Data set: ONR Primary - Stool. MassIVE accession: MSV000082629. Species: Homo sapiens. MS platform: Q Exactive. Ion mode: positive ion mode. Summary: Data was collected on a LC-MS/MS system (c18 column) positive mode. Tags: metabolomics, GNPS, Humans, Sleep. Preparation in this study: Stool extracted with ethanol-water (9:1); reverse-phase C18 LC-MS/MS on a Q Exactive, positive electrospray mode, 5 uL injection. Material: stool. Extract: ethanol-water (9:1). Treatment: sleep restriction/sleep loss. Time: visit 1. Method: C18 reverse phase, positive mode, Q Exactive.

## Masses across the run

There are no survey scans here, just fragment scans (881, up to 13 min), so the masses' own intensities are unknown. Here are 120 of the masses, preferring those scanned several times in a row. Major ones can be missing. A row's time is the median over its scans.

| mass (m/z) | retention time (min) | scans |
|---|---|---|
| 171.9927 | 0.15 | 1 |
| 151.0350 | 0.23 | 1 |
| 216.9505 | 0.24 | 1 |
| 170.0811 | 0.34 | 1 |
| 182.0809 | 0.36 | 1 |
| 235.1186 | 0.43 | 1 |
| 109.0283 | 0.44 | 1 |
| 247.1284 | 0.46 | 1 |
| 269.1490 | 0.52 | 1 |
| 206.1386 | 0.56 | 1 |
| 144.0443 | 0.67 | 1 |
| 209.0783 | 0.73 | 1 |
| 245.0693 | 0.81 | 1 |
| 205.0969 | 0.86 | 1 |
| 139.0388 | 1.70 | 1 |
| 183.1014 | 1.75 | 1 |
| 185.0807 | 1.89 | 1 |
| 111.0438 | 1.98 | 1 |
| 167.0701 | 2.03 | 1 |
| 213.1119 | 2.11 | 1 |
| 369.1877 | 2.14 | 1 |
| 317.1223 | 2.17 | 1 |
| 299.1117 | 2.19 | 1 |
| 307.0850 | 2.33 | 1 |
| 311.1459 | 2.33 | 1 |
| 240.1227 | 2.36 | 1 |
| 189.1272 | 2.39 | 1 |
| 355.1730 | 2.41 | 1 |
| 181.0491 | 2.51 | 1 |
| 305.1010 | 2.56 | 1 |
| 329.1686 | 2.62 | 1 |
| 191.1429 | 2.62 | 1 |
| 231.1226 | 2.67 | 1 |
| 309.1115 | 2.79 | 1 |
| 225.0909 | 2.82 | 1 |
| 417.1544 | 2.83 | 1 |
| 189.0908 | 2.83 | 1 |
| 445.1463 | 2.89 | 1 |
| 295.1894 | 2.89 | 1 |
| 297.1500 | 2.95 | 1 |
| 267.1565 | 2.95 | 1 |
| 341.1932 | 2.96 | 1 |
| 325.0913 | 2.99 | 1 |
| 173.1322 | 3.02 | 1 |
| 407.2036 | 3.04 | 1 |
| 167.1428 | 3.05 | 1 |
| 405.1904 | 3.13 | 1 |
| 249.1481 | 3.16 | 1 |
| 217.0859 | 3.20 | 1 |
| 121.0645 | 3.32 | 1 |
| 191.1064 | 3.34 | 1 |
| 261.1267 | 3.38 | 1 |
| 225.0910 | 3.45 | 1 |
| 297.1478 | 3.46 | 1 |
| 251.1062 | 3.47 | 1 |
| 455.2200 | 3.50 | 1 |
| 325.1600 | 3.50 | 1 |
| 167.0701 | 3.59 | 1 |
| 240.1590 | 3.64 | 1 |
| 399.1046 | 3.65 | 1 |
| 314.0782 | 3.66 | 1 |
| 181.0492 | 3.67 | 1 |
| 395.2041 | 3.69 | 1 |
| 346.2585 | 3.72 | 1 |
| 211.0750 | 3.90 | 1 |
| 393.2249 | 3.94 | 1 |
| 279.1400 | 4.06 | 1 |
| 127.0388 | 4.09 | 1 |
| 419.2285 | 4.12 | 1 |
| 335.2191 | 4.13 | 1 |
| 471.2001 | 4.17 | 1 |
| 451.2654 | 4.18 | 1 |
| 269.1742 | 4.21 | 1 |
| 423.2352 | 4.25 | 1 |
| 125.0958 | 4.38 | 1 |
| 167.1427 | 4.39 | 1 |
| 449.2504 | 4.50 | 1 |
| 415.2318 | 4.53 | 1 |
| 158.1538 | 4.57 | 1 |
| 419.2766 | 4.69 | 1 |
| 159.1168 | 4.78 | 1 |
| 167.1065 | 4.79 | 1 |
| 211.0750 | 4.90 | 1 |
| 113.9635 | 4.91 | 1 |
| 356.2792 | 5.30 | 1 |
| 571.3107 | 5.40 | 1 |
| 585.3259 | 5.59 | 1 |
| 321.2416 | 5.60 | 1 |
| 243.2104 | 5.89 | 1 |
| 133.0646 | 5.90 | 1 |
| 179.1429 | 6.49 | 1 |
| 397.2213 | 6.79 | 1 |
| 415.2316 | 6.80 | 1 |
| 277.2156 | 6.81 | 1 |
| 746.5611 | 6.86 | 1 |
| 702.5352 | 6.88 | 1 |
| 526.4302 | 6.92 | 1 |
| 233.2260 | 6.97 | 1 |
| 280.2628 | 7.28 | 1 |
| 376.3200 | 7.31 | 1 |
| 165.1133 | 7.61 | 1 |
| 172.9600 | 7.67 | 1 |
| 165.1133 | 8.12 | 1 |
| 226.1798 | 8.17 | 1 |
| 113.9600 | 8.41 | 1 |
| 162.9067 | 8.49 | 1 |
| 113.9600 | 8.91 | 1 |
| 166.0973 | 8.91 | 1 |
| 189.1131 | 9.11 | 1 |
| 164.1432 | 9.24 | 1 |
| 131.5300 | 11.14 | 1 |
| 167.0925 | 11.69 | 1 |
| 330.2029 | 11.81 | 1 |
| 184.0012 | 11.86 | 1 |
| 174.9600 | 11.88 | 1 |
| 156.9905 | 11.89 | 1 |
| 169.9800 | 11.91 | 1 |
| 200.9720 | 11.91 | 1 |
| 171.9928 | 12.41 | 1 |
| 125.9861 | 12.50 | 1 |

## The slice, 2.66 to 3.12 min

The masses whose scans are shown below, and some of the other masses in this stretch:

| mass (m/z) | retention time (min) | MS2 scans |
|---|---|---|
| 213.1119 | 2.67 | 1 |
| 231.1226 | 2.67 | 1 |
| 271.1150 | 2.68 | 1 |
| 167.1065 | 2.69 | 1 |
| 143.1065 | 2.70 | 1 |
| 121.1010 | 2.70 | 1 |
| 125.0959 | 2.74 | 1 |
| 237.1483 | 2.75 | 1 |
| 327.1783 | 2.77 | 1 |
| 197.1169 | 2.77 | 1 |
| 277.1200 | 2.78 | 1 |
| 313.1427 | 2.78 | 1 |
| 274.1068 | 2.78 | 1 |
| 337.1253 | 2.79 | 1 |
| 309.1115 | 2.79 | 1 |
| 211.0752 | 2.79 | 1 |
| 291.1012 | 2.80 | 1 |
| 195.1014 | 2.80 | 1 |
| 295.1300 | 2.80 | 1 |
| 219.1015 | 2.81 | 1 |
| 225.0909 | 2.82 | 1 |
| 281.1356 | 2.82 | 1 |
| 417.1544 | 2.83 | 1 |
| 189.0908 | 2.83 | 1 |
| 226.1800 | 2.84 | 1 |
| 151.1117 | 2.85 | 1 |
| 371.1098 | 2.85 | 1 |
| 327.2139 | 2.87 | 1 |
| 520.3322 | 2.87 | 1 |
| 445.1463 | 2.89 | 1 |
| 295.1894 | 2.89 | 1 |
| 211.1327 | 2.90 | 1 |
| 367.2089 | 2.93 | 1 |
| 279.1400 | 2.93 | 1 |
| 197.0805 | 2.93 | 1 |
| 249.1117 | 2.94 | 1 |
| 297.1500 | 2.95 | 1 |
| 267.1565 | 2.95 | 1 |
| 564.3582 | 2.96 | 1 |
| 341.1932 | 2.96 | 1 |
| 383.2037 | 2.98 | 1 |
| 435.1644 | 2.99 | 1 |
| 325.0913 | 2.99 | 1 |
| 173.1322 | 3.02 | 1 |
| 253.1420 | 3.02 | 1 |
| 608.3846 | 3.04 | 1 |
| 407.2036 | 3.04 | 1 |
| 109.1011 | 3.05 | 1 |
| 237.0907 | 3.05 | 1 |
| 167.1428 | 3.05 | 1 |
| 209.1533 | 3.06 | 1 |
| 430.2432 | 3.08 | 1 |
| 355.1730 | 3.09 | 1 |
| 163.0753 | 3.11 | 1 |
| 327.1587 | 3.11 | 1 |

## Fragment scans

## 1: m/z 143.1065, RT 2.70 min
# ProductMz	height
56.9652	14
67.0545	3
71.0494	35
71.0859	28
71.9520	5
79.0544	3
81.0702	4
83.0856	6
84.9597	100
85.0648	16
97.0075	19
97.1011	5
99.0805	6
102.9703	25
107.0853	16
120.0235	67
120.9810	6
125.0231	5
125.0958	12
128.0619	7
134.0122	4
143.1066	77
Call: The ion is C8H15O2+. Much of the strong signal is not assigned to this ion.

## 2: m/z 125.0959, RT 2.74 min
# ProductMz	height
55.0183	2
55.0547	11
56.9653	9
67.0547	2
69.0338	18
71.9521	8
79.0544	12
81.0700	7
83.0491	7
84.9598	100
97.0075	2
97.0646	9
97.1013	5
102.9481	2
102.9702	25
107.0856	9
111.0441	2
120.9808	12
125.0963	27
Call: Likely formula C8H12O ([M+H]+, ion C8H13O+). Much of the strong signal is not assigned to this ion.

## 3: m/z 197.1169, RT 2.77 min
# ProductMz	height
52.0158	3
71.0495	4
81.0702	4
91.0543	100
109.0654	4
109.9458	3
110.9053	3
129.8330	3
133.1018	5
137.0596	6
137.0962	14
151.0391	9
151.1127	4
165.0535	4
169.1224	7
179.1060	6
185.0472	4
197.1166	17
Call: Likely formula C11H16O3 ([M+H]+, ion C11H17O3+).
Peaks:
  81.0702 C6H9+
  91.0543 C7H7+
  109.0654 C7H9O+
  133.1018 C10H13+
  137.0596 C8H9O2+
  137.0962 C9H13O+
  169.1224 C10H17O2+
  179.1060 C11H15O2+
  197.1166 C11H17O3+ (precursor)

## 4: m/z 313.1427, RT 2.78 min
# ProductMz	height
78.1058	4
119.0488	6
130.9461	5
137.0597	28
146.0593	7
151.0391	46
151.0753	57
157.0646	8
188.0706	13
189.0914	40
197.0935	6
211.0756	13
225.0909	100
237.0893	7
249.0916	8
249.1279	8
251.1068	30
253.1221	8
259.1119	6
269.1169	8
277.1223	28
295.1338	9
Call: The ion is C19H21O4+. This scan alone may not settle the call.
Peaks:
  119.0488 C8H7O+
  137.0597 C8H9O2+
  151.0391 C8H7O3+
  151.0753 C9H11O2+
  157.0646 C11H9O+
  189.0914 C12H13O2+
  211.0756 C14H11O2+
  225.0909 C15H13O2+
  249.0916 C17H13O2+
  249.1279 C18H17O+
  251.1068 C17H15O2+
  253.1221 C17H17O2+
  259.1119 C19H15O+
  269.1169 C17H17O3+
  277.1223 C19H17O2+

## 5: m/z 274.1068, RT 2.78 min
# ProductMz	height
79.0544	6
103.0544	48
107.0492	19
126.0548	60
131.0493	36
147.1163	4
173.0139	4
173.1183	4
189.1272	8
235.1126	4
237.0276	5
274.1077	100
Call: The ion is C15H16NO4+.
Peaks:
  79.0544 C6H7+
  103.0544 C8H7+
  107.0492 C7H7O+
  126.0548 C6H8NO2+
  131.0493 C9H7O+
  274.1077 C15H16NO4+ (precursor)
Structure candidates for C15H15NO4 [M+H]+, most likely first:
  Cc1cc(O)cc(=O)n1C(Cc1ccccc1)C(=O)O 18%
  Cc1c(O)c(=O)ccn1C(Cc1ccccc1)C(=O)O 16%
  other 66%

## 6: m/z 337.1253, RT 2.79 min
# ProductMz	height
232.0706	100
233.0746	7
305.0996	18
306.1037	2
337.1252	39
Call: Likely formula C15H22O7 ([M+Na]+, ion C15H22NaO7+).
Peaks:
  232.0706 C11H13NaO4+•
  305.0996 C14H18NaO6+
  337.1252 C15H22NaO7+ (precursor)
Structure candidates for C15H22O7 [M+Na]+, most likely first:
  COc1cc(C=CCO)cc(OC)c1OC(CO)C(O)CO (in silico) 18%
  other 82%

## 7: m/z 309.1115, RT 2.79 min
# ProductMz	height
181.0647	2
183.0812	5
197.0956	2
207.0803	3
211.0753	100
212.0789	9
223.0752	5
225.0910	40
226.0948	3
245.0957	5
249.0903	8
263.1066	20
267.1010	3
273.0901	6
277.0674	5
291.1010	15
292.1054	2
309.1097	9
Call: The ion is C19H17O4+.
Peaks:
  183.0812 C13H11O+
  211.0753 C14H11O2+
  223.0752 C15H11O2+
  225.0910 C15H13O2+
  245.0957 C18H13O+
  249.0903 C17H13O2+
  263.1066 C18H15O2+
  273.0901 C19H13O2+
  291.1010 C19H15O3+
  309.1097 C19H17O4+ (precursor)

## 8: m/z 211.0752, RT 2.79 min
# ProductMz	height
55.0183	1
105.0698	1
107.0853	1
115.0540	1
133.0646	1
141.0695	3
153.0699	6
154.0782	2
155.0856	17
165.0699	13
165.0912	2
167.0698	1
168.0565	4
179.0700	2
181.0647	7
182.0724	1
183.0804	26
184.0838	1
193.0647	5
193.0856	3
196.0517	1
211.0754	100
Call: The ion is C14H11O2+.
Peaks:
  55.0183 C3H3O+
  115.0540 C9H7+
  141.0695 C11H9+
  153.0699 C12H9+
  155.0856 C12H11+
  165.0699 C13H9+
  168.0565 C12H8O+•
  181.0647 C13H9O+
  183.0804 C13H11O+
  193.0647 C14H9O+
  211.0754 C14H11O2+ (precursor)

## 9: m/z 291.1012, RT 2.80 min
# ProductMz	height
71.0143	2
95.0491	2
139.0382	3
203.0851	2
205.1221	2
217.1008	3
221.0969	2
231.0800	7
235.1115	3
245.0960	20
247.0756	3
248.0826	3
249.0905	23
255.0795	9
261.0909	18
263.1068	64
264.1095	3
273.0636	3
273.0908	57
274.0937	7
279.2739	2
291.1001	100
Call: The ion is C19H15O3+.
Peaks:
  139.0382 C7H7O3+
  217.1008 C17H13+
  231.0800 C17H11O+
  235.1115 C17H15O+
  245.0960 C18H13O+
  247.0756 C17H11O2+
  249.0905 C17H13O2+
  255.0795 C19H11O+
  261.0909 C18H13O2+
  263.1068 C18H15O2+
  273.0908 C19H13O2+
  291.1001 C19H15O3+ (precursor)

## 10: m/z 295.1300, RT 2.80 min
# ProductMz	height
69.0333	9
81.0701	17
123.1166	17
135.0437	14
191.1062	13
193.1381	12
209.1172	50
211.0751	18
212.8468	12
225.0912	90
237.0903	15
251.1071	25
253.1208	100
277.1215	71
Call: Losses from the precursor: C2H2O to 253.1208. By mass alone: 123.1166 C9H15+, 81.0701 C6H9+, 69.0333 C4H5O+. Formula: undetermined. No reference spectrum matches.

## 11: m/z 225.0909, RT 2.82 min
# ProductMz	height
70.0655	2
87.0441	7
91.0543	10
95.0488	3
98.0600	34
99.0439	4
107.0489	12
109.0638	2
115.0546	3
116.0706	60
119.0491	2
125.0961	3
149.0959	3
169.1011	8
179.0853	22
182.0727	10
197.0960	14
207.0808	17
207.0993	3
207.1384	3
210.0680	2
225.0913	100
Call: Best ion formula, uncertain: C15H13O2+.
Peaks:
  87.0441 C4H7O2+
  91.0543 C7H7+
  95.0488 C6H7O+
  99.0439 C5H7O2+
  107.0489 C7H7O+
  115.0546 C9H7+
  169.1011 C13H13+
  179.0853 C14H11+
  182.0727 C13H10O+•
  197.0960 C14H13O+
  207.0808 C15H11O+
  225.0913 C15H13O2+ (precursor)

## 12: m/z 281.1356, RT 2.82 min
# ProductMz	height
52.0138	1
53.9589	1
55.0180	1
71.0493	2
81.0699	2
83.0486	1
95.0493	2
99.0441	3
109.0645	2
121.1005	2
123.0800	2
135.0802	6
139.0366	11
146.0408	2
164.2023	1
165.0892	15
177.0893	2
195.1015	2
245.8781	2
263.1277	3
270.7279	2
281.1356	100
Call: Best ion formula, uncertain: C13H22NaO5+.
Peaks:
  55.0180 C3H3O+
  71.0493 C4H7O+
  81.0699 C6H9+
  83.0486 C5H7O+
  95.0493 C6H7O+
  99.0441 C5H7O2+
  109.0645 C7H9O+
  121.1005 C9H13+
  123.0800 C8H11O+
  135.0802 C9H11O+
  139.0366 C5H8NaO3+
  165.0892 C8H14NaO2+
  177.0893 C9H14NaO2+
  195.1015 C11H15O3+
  281.1356 C13H22NaO5+ (precursor)

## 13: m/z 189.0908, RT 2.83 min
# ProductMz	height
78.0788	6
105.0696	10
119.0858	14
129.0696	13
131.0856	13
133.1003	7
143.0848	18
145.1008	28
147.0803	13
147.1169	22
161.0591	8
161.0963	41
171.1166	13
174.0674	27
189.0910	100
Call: The ion is C12H13O2+.
Peaks:
  105.0696 C8H9+
  119.0858 C9H11+
  129.0696 C10H9+
  131.0856 C10H11+
  133.1003 C10H13+
  143.0848 C11H11+
  145.1008 C11H13+
  147.0803 C10H11O+
  161.0591 C10H9O2+
  161.0963 C11H13O+
  174.0674 C11H10O2+•
  189.0910 C12H13O2+ (precursor)

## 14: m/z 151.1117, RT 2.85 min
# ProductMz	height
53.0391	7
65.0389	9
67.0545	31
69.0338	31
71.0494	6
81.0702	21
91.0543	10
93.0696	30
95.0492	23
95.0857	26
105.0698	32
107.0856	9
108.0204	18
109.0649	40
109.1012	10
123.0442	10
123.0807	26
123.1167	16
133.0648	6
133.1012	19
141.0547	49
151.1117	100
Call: The ion is C10H15O+.
Peaks:
  53.0391 C4H5+
  65.0389 C5H5+
  67.0545 C5H7+
  69.0338 C4H5O+
  71.0494 C4H7O+
  81.0702 C6H9+
  91.0543 C7H7+
  93.0696 C7H9+
  95.0492 C6H7O+
  95.0857 C7H11+
  105.0698 C8H9+
  107.0856 C8H11+
  109.0649 C7H9O+
  109.1012 C8H13+
  123.0807 C8H11O+
  123.1167 C9H15+
  133.1012 C10H13+
  151.1117 C10H15O+ (precursor)

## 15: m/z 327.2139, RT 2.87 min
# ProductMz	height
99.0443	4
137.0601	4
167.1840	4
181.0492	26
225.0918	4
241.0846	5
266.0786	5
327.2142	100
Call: By mass alone: 99.0443 C5H7O2+. Formula: undetermined. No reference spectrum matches.

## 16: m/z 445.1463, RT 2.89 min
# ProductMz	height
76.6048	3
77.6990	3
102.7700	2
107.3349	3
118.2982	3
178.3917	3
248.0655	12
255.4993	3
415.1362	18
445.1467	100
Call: The ion is C21H26NaO9+.
Peaks:
  248.0655 C11H13NaO5+•
  415.1362 C20H24NaO8+
  445.1467 C21H26NaO9+ (precursor)

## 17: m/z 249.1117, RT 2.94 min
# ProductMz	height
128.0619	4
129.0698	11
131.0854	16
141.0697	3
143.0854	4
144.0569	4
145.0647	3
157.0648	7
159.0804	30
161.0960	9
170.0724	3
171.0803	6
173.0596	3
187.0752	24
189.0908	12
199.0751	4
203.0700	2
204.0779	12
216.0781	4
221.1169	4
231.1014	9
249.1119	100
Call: The ion is C14H17O4+.
Peaks:
  128.0619 C10H8+•
  129.0698 C10H9+
  131.0854 C10H11+
  141.0697 C11H9+
  143.0854 C11H11+
  144.0569 C10H8O+•
  145.0647 C10H9O+
  157.0648 C11H9O+
  159.0804 C11H11O+
  161.0960 C11H13O+
  170.0724 C12H10O+•
  171.0803 C12H11O+
  173.0596 C11H9O2+
  187.0752 C12H11O2+
  189.0908 C12H13O2+
  199.0751 C13H11O2+
  203.0700 C12H11O3+
  204.0779 C12H12O3+•
  216.0781 C13H12O3+•
  221.1169 C13H17O3+
  231.1014 C14H15O3+
  249.1119 C14H17O4+ (precursor)

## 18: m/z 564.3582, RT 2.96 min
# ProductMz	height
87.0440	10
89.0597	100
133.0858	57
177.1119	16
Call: C24H50O13, [M+NH4]+: dodecaethylene glycol or an isomer (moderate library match). OCCOCCOCCOCCOCCOCCOCCOCCOCCOCCOCCOCCO. Belongs to Organic oxygen compounds > Organooxygen compounds.
Peaks:
  87.0440 C4H7O2+
  89.0597 C4H9O2+
  133.0858 C6H13O3+
  177.1119 C8H17O4+

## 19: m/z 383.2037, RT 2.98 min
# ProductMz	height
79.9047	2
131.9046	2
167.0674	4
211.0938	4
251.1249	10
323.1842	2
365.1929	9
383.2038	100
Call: The ion is C18H32NaO7+.
Peaks:
  167.0674 C7H12NaO3+
  211.0938 C9H16NaO4+
  251.1249 C12H20NaO4+
  323.1842 C18H27O5+
  365.1929 C18H30NaO6+
  383.2038 C18H32NaO7+ (precursor)

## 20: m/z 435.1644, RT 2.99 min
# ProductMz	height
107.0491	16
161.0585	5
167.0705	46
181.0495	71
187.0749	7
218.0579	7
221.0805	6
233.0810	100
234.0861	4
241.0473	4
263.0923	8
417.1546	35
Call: Likely formula C22H26O9 ([M+H]+, ion C22H27O9+). Class: Furanoid lignans.
Peaks:
  107.0491 C7H7O+
  167.0705 C9H11O3+
  181.0495 C9H9O4+
  187.0749 C12H11O2+
  221.0805 C12H13O4+
  233.0810 C13H13O4+
  263.0923 C14H15O5+
  417.1546 C22H25O8+
Structure candidates for C22H26O9 [M+H]+, most likely first:
  Ciwujiatone, COc1cc(C(=O)C2COC(c3cc(OC)c(O)c(OC)c3)C2CO)cc(OC)c1O 45%
  COc1cc(C2OCC3C2COC3(O)c2cc(OC)c(O)c(OC)c2)cc(OC)c1O (in silico) 3%
  other 52%

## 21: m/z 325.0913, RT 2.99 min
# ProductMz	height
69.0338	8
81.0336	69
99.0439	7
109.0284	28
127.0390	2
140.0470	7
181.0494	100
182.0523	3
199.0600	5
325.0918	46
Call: The ion is C15H17O8+.
Peaks:
  69.0338 C4H5O+
  81.0336 C5H5O+
  99.0439 C5H7O2+
  109.0284 C6H5O2+
  181.0494 C9H9O4+
  199.0600 C9H11O5+
  325.0918 C15H17O8+ (precursor)
Structure candidates for C15H20O10 [M+H-2H2O]+, most likely first:
  COc1cc(C(=O)OCC2OC(O)C(O)C(O)C2O)cc(OC)c1O 28%
  other 72%

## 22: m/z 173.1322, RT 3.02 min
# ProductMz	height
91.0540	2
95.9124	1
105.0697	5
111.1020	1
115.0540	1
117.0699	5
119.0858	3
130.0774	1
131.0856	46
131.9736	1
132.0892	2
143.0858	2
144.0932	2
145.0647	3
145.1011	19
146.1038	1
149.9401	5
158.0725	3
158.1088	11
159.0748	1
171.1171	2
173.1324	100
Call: The ion is C13H17+.
Peaks:
  91.0540 C7H7+
  105.0697 C8H9+
  117.0699 C9H9+
  119.0858 C9H11+
  131.0856 C10H11+
  143.0858 C11H11+
  145.1011 C11H13+
  158.1088 C12H14+•
  173.1324 C13H17+ (precursor)

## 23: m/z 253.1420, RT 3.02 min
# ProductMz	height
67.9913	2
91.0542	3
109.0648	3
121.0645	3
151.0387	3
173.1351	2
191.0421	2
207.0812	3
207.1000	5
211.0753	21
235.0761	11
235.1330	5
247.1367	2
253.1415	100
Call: Losses from the precursor: C2H6O to 207.1000. By mass alone: 121.0645 C8H9O+, 109.0648 C7H9O+, 91.0542 C7H7+. Formula: undetermined. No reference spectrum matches.

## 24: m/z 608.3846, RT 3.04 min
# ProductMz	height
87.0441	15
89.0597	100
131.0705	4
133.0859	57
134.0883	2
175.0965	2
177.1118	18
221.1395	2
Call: Formula C26H54O14, ion [M+NH4]+. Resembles HO-PEG13-OH (OCCOCCOCCOCCOCCOCCOCCOCCOCCOCCOCCOCCOCCO) but not peak for peak; possibly an isomer.
Peaks:
  87.0441 C4H7O2+
  89.0597 C4H9O2+
  133.0859 C6H13O3+
  177.1118 C8H17O4+

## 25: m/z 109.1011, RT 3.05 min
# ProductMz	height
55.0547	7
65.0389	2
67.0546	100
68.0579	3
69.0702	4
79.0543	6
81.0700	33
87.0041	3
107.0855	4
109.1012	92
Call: The ion is C8H13+.
Peaks:
  55.0547 C4H7+
  67.0546 C5H7+
  69.0702 C5H9+
  79.0543 C6H7+
  81.0700 C6H9+
  109.1012 C8H13+ (precursor)

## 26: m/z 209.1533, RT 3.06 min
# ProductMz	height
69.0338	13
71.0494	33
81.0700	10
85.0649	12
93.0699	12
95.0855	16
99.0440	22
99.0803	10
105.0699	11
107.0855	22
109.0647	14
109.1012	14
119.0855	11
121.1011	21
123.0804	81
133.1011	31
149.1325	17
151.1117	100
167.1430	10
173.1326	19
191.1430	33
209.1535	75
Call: Likely formula C13H20O2 ([M+H]+, ion C13H21O2+).
Peaks:
  69.0338 C4H5O+
  71.0494 C4H7O+
  81.0700 C6H9+
  85.0649 C5H9O+
  93.0699 C7H9+
  95.0855 C7H11+
  99.0440 C5H7O2+
  99.0803 C6H11O+
  105.0699 C8H9+
  107.0855 C8H11+
  109.0647 C7H9O+
  109.1012 C8H13+
  119.0855 C9H11+
  121.1011 C9H13+
  123.0804 C8H11O+
  133.1011 C10H13+
  149.1325 C11H17+
  151.1117 C10H15O+
  167.1430 C11H19O+
  173.1326 C13H17+
  191.1430 C13H19O+
  209.1535 C13H21O2+ (precursor)
Structure candidates for C13H20O2 [M+H]+, most likely first:
  CC(=O)C=CC12OC1(C)CCCC2(C)C 27%
  3,5,5-trimethyl-4-(3-oxobutyl)cyclohex-2-en-1-one, CC(=O)CCC1C(C)=CC(=O)CC1(C)C 9%
  other 64%

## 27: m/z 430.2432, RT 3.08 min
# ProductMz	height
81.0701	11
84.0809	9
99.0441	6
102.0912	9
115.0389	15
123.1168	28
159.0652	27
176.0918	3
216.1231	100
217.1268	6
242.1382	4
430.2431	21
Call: The ion is C21H36NO8+. Class: Carboxylic acids and derivatives.
Peaks:
  81.0701 C6H9+
  84.0809 C5H10N+
  99.0441 C5H7O2+
  102.0912 C5H12NO+
  115.0389 C5H7O3+
  123.1168 C9H15+
  159.0652 C7H11O4+
  216.1231 C10H18NO4+
  430.2431 C21H36NO8+ (precursor)

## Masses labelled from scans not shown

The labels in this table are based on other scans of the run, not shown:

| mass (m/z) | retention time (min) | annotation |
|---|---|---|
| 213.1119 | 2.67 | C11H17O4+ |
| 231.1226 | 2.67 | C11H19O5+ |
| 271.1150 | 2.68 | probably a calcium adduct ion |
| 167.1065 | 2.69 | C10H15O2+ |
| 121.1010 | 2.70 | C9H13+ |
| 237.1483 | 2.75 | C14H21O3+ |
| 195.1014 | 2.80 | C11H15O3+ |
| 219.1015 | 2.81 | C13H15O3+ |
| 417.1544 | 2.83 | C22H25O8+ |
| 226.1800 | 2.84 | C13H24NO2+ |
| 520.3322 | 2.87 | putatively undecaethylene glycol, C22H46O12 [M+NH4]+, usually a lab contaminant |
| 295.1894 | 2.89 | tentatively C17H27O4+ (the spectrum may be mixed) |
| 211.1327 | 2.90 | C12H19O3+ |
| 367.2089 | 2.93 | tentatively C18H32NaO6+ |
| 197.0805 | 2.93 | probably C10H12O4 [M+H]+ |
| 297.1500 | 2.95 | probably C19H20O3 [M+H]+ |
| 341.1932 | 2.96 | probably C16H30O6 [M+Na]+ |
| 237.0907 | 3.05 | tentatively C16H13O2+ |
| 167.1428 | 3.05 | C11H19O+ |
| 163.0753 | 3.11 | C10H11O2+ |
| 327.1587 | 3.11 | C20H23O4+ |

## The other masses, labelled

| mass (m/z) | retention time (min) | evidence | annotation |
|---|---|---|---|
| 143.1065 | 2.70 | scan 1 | probably C8H15O2+ (the spectrum may be mixed) |
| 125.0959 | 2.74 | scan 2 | probably C8H12O [M+H]+ (the spectrum may be mixed) |
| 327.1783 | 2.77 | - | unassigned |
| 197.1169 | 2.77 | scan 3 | probably C11H16O3 [M+H]+ |
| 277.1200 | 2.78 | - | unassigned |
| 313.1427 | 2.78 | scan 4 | probably C19H21O4+ |
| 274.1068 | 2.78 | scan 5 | C15H16NO4+ |
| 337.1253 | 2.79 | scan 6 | probably C15H22O7 [M+Na]+ |
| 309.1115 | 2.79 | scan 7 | C19H17O4+ |
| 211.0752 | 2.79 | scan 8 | C14H11O2+ |
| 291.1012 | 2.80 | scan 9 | C19H15O3+ |
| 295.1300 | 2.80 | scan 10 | unassigned |
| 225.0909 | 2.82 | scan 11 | tentatively C15H13O2+ |
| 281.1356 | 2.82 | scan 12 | tentatively C13H22NaO5+ |
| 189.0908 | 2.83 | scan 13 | C12H13O2+ |
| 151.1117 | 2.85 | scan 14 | C10H15O+ |
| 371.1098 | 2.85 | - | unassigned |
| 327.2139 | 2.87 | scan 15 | unassigned |
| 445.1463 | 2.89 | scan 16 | C21H26NaO9+ |
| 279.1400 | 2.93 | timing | probably [M+H-H2O]+ of the molecule that gives 297.1500 (C19H20O3) |
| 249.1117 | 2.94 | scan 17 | C14H17O4+ |
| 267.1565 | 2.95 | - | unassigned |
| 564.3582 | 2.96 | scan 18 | tentatively dodecaethylene glycol or an isomer, C24H50O13 [M+NH4]+, usually a lab contaminant |
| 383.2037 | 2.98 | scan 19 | C18H32NaO7+ |
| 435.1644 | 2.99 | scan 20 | probably C22H26O9 [M+H]+ |
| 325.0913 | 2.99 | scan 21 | C15H17O8+ |
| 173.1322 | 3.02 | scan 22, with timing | probably [M+H-2H2O]+ of the molecule that gives 209.1533 (C13H20O2) |
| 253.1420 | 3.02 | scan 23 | unassigned |
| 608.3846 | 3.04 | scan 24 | tentatively HO-PEG13-OH or an isomer, C26H54O14 [M+NH4]+, usually a lab contaminant |
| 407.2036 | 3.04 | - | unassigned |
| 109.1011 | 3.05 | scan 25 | C8H13+ |
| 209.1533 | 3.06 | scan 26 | probably C13H20O2 [M+H]+ |
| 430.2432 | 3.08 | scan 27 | C21H36NO8+ |
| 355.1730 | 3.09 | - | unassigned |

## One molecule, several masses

- At 2.95 min, 2 masses probably come from one molecule, C19H20O3: 297.1500 [M+H]+ and 279.1400 [M+H-H2O]+.
- At 3.06 min, 2 masses probably come from one molecule, C13H20O2: 209.1533 [M+H]+ and 173.1322 [M+H-2H2O]+.